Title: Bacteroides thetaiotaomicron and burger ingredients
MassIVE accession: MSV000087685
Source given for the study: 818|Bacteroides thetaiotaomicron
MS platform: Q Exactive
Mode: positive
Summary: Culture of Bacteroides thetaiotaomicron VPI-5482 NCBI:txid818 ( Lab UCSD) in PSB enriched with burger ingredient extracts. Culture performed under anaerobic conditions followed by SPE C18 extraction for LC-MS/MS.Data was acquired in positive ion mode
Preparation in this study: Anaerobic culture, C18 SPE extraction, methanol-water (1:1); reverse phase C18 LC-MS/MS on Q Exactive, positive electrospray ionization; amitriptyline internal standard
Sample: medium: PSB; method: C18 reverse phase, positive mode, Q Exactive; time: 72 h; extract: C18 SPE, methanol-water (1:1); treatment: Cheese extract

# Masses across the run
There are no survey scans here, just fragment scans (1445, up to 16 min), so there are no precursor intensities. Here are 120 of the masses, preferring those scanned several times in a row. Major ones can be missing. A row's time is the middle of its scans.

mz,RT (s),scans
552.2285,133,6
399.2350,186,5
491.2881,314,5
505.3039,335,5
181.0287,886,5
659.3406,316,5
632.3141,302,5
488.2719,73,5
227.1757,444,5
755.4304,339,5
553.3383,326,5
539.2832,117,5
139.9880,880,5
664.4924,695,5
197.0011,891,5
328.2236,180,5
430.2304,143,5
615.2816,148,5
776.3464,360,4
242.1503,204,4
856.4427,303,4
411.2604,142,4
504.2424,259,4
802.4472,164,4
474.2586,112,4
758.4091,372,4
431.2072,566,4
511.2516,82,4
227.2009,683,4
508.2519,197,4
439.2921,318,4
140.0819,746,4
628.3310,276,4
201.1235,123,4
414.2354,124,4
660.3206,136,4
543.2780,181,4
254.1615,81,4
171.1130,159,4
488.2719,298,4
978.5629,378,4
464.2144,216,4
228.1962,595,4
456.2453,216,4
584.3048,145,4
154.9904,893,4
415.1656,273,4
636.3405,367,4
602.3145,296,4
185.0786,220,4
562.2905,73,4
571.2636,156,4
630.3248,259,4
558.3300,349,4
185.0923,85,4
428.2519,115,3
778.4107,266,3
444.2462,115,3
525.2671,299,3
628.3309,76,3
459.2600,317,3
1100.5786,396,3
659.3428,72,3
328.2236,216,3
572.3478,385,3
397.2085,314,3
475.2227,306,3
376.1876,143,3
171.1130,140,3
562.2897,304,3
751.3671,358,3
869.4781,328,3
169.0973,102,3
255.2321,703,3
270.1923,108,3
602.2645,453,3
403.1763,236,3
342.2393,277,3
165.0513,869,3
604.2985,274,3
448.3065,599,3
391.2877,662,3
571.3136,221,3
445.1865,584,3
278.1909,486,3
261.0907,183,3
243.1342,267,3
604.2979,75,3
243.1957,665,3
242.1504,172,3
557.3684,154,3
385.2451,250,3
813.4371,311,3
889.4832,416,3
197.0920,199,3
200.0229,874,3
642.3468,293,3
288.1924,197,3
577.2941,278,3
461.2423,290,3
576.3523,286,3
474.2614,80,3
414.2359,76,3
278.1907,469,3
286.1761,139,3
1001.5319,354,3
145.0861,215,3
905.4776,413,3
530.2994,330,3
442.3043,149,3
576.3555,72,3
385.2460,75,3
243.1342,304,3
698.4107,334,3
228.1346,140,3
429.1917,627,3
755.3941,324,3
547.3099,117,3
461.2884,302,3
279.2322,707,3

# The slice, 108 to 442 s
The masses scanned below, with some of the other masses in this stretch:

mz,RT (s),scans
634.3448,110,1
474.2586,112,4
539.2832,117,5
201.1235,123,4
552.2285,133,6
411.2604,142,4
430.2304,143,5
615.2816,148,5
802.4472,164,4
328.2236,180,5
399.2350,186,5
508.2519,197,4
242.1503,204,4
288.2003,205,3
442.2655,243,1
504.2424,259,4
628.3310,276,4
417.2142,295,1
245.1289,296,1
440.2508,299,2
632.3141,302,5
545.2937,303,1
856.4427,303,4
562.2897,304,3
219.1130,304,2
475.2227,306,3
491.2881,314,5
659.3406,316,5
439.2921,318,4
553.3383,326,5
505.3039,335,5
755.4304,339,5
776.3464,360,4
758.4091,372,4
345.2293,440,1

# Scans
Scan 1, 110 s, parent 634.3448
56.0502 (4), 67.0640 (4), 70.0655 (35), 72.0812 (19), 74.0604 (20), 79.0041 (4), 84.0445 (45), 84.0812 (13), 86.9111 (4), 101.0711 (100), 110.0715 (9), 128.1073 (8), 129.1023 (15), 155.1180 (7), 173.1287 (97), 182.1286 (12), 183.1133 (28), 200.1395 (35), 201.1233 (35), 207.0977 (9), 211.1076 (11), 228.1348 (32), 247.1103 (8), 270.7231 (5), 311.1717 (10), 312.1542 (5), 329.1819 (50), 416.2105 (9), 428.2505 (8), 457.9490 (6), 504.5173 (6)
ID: Fragments with one fitting formula: 173.1287 C8H17N2O2+, 155.1180 C8H15N2O+, 129.1023 C6H13N2O+, 128.1073 C7H14NO+, 110.0715 C5H8N3+, 101.0711 C4H9N2O+, 84.0812 C5H10N+, 84.0445 C4H6NO+, 74.0604 C3H8NO+, 72.0812 C4H10N+, 70.0655 C4H8N+. Commonly read as 84.0445 (glutamate or glutamine fragment), 70.0655 (proline immonium), though other structures fit. Ranked ion formulas (unconfirmed): C31H48N5O9+, score 0.15. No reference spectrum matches.

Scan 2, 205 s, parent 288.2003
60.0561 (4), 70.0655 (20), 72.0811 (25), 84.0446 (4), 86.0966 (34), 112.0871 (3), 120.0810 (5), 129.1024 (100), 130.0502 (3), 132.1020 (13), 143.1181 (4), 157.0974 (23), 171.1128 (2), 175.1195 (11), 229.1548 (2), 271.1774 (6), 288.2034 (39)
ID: Fragments with one fitting formula: 132.1020 C6H14NO2+, 86.0966 C5H12N+, 72.0811 C4H10N+, 70.0655 C4H8N+. Commonly read as 86.0966 (leucine or isoleucine immonium), 70.0655 (proline immonium), though other structures fit. No formula scored well. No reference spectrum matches.

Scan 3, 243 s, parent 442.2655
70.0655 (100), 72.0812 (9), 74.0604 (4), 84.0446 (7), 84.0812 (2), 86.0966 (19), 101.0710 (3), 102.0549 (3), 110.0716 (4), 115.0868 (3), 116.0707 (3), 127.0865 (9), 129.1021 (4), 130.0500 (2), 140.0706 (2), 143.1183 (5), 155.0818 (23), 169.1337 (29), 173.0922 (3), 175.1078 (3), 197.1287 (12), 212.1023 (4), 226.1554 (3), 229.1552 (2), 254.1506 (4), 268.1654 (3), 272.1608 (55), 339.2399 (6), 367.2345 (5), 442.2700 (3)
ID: Tentatively CCC(C)C(N)C(=O)N1CCCC1C(=O)NCC(=O)NC(C(=O)NCC(=O)O)C(C)C or a related isomer (C20H35N5O6, [M+H]+). (p = 0.51).
Fragment ions:
- 70.0655 = C4H8N+
- 72.0812 = C4H10N+
- 74.0604 = C3H8NO+
- 84.0446 = C4H6NO+
- 86.0966 = C5H12N+
- 127.0865 = C6H11N2O+
- 143.1183 = C7H15N2O+
- 155.0818 = C7H11N2O2+
- 169.1337 = C9H17N2O+
- 197.1287 = C10H17N2O2+
- 254.1506 = C12H20N3O3+
- 272.1608 = C12H22N3O4+
- 339.2399 = C17H31N4O3+
- 367.2345 = C18H31N4O4+
- 442.2700 = C20H36N5O6+ (precursor)

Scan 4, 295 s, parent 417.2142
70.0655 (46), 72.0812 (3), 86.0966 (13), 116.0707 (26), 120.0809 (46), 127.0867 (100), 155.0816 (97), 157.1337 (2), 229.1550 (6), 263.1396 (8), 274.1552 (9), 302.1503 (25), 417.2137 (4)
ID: Ion C21H29N4O5+, likely [M+H]+ of C21H28N4O5; structure open. (p = 1.00).
Fragment ions:
- 70.0655 = C4H8N+
- 86.0966 = C5H12N+
- 116.0707 = C5H10NO2+
- 120.0809 = C8H10N+
- 127.0867 = C6H11N2O+
- 155.0816 = C7H11N2O2+
- 229.1550 = C11H21N2O3+
- 263.1396 = C14H19N2O3+
- 274.1552 = C15H20N3O2+
- 302.1503 = C16H20N3O3+
- 417.2137 = C21H29N4O5+ (precursor)
Candidates for C21H28N4O5 [M+H]+, with the chance of each:
- NCC(=O)N1CCCC1C(=O)NC(Cc1ccccc1)C(=O)N1CCCC1C(=O)O (in silico) (0.21)
- none of these (0.79)

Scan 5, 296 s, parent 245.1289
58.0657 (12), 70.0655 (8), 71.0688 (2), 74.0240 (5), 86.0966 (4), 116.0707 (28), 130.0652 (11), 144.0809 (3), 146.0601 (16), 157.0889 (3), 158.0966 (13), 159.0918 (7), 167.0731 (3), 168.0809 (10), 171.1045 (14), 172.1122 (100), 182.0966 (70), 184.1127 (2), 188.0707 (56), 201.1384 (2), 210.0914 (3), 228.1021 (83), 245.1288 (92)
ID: The ion is C14H17N2O2+. (p = 1.00). Likely class: Harmala alkaloids.
Fragment ions:
- 58.0657 = C3H8N+
- 70.0655 = C4H8N+
- 74.0240 = C2H4NO2+
- 116.0707 = C5H10NO2+
- 130.0652 = C9H8N+
- 146.0601 = C9H8NO+
- 158.0966 = C11H12N+
- 159.0918 = C10H11N2+
- 168.0809 = C12H10N+
- 171.1045 = C12H13N+•
- 172.1122 = C12H14N+
- 182.0966 = C13H12N+
- 188.0707 = C11H10NO2+
- 228.1021 = C14H14NO2+
- 245.1288 = C14H17N2O2+ (precursor)

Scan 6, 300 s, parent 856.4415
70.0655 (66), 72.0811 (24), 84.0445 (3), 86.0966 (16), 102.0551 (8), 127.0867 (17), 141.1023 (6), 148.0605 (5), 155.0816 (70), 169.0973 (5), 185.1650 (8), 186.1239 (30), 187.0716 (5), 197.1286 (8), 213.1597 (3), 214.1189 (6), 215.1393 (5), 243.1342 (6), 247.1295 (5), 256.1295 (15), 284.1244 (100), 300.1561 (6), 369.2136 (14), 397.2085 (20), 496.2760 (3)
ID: The ion is C37H62N9O14+. (p = 0.98). Likely class: Carboxylic acids and derivatives.
Fragment ions:
- 70.0655 = C4H8N+
- 72.0811 = C4H10N+
- 86.0966 = C5H12N+
- 102.0551 = C4H8NO2+
- 127.0867 = C6H11N2O+
- 141.1023 = C7H13N2O+
- 148.0605 = C5H10NO4+
- 155.0816 = C7H11N2O2+
- 169.0973 = C8H13N2O2+
- 185.1650 = C10H21N2O+
- 186.1239 = C8H16N3O2+
- 187.0716 = C7H11N2O4+
- 197.1286 = C10H17N2O2+
- 214.1189 = C9H16N3O3+
- 215.1393 = C10H19N2O3+
- 243.1342 = C11H19N2O4+
- 256.1295 = C11H18N3O4+
- 284.1244 = C12H18N3O5+

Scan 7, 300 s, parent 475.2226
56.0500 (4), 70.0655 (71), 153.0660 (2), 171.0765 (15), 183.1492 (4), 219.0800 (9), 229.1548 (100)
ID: The ion is C20H35N4O7S+. (p = 1.00).
Fragment ions:
- 56.0500 = C3H6N+
- 70.0655 = C4H8N+
- 171.0765 = C7H11N2O3+
- 183.1492 = C10H19N2O+
- 229.1548 = C11H21N2O3+

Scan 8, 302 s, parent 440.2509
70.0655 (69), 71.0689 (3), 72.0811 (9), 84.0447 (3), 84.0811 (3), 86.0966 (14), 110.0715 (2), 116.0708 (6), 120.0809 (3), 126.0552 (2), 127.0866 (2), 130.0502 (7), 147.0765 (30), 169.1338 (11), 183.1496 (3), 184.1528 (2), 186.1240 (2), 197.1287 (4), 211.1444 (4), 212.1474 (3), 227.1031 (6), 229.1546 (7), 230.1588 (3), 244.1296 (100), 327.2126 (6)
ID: Ion C20H34N5O6+, likely [M+H]+ of C20H33N5O6; structure open. (p = 0.96). Likely class: Polypeptides.
Fragment ions:
- 70.0655 = C4H8N+
- 72.0811 = C4H10N+
- 86.0966 = C5H12N+
- 116.0708 = C5H10NO2+
- 130.0502 = C5H8NO3+
- 147.0765 = C5H11N2O3+
- 169.1338 = C9H17N2O+
- 227.1031 = C10H15N2O4+
- 229.1546 = C11H21N2O3+
- 244.1296 = C10H18N3O4+
Candidates for C20H33N5O6 [M+H]+, with the chance of each:
- CC(C)C(NC(=O)C1CCCN1)C(=O)N1CCCC1C(=O)NC(CCC(N)=O)C(=O)O (in silico) (0.07)
- CC(C)C(N)C(=O)N1CCCC1C(=O)N1CCCC1C(=O)NC(CCC(N)=O)C(=O)O (in silico) (0.03)
- none of these (0.90)

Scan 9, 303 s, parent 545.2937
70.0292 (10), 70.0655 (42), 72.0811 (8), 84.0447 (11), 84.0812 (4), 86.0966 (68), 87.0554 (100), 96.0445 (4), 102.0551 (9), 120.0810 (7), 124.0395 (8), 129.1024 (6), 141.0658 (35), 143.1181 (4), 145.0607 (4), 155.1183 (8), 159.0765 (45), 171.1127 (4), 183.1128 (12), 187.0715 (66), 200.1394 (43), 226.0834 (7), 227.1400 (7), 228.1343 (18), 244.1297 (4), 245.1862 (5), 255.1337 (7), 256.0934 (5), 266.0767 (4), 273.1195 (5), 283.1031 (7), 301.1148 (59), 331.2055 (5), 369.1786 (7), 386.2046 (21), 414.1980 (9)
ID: Ion C23H41N6O9+, likely [M+H]+ of C23H40N6O9; structure open. (p = 0.99).
Fragment ions:
- 70.0292 = C3H4NO+
- 70.0655 = C4H8N+
- 72.0811 = C4H10N+
- 84.0447 = C4H6NO+
- 86.0966 = C5H12N+
- 87.0554 = C3H7N2O+
- 102.0551 = C4H8NO2+
- 120.0810 = C8H10N+
- 124.0395 = C6H6NO2+
- 129.1024 = C6H13N2O+
- 141.0658 = C6H9N2O2+
- 143.1181 = C7H15N2O+
- 145.0607 = C5H9N2O3+
- 155.1183 = C8H15N2O+
- 159.0765 = C6H11N2O3+
- 171.1127 = C8H15N2O2+
- 183.1128 = C9H15N2O2+
- 187.0715 = C7H11N2O4+
- 200.1394 = C9H18N3O2+
- 226.0834 = C9H12N3O4+
- 227.1400 = C11H19N2O3+
- 228.1343 = C10H18N3O3+
- 244.1297 = C10H18N3O4+
- 245.1862 = C12H25N2O3+
- 255.1337 = C12H19N2O4+
- 256.0934 = C10H14N3O5+
- 266.0767 = C11H12N3O5+
- 273.1195 = C10H17N4O5+
- 301.1148 = C11H17N4O6+
- 386.2046 = C16H28N5O6+
- 414.1980 = C17H28N5O7+

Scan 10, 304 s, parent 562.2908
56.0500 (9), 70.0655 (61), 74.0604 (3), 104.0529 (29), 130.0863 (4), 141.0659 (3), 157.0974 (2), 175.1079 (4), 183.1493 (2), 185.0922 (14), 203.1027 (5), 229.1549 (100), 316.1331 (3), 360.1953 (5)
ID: Ion C24H44N5O8S+, likely [M+H]+ of C24H43N5O8S; structure open. (p = 0.96).
Fragment ions:
- 56.0500 = C3H6N+
- 70.0655 = C4H8N+
- 104.0529 = C4H10NS+
- 175.1079 = C7H15N2O3+
- 185.0922 = C8H13N2O3+
- 203.1027 = C8H15N2O4+
- 229.1549 = C11H21N2O3+
- 360.1953 = C16H30N3O4S+
Candidates for C24H43N5O8S [M+H]+, with the chance of each:
- CSCCC(NC(=O)C(NC(=O)C(N)C(C)O)C(C)O)C(=O)N1CCCC1C(=O)NC(CC(C)C)C(=O)O (in silico) (0.07)
- CCC(C)C(NC(=O)C1CCCN1C(=O)C(CCSC)NC(=O)C(NC(=O)C(N)C(C)O)C(C)O)C(=O)O (in silico) (0.05)
- none of these (0.88)

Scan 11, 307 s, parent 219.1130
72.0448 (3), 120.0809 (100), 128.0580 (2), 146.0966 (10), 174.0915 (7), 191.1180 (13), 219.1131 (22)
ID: The ion is C12H15N2O2+. (p = 1.00).
Fragment ions:
- 120.0809 = C8H10N+
- 146.0966 = C10H12N+
- 174.0915 = C11H12NO+
- 191.1180 = C11H15N2O+
- 219.1131 = C12H15N2O2+ (precursor)
Candidates for C12H14N2O2 [M+H]+, with the chance of each:
- Cyclo(L-Phe-Ala), CC1NC(=O)C(Cc2ccccc2)NC1=O (0.46)
- none of these (0.54)

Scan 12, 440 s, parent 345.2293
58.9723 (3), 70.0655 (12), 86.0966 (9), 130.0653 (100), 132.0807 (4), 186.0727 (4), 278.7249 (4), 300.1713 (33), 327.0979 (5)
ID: Ion formula probably C19H29N4O2+. (p = 0.68).
Fragment ions:
- 70.0655 = C4H8N+
- 86.0966 = C5H12N+
- 130.0653 = C9H8N+
- 132.0807 = C9H10N+
- 300.1713 = C17H22N3O2+

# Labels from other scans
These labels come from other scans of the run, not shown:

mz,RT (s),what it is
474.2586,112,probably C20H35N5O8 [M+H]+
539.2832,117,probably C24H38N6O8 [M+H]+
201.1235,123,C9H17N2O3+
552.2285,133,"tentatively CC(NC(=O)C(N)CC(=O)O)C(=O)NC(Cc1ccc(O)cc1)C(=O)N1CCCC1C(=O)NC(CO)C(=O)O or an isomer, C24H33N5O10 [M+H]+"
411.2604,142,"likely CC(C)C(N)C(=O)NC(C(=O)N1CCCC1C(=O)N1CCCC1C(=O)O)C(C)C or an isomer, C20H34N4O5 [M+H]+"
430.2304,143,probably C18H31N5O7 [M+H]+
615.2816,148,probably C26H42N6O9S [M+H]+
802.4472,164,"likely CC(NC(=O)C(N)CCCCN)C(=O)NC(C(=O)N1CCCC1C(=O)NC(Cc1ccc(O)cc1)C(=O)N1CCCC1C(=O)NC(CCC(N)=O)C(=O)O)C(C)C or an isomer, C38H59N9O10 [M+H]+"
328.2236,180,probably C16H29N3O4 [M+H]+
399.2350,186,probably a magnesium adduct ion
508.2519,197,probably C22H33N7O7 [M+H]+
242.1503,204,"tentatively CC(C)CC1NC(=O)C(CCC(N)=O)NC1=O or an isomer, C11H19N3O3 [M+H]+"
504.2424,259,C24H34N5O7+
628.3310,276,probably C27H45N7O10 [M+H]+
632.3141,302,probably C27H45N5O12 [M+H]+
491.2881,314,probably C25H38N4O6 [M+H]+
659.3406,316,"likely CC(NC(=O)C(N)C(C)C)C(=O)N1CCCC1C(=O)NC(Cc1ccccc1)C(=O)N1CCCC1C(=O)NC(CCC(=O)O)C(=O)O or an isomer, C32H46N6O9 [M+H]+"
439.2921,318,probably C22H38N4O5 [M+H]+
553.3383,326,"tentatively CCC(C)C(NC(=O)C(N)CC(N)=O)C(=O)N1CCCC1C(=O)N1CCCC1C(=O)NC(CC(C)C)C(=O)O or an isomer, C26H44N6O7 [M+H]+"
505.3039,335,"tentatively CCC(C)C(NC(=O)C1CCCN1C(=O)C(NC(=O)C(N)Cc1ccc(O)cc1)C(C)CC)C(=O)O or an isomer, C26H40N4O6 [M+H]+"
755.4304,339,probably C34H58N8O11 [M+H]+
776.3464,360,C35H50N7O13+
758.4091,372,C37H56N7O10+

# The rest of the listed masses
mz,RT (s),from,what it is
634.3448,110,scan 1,unknown
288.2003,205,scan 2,unknown
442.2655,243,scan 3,"tentatively CCC(C)C(N)C(=O)N1CCCC1C(=O)NCC(=O)NC(C(=O)NCC(=O)O)C(C)C or an isomer, C20H35N5O6 [M+H]+"
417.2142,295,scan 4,probably C21H28N4O5 [M+H]+
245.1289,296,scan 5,C14H17N2O2+
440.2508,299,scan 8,probably C20H33N5O6 [M+H]+
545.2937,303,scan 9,probably C23H40N6O9 [M+H]+
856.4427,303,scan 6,C37H62N9O14+
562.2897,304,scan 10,probably C24H43N5O8S [M+H]+
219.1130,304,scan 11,C12H15N2O2+
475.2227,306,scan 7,C20H35N4O7S+
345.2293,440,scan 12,tentatively C19H29N4O2+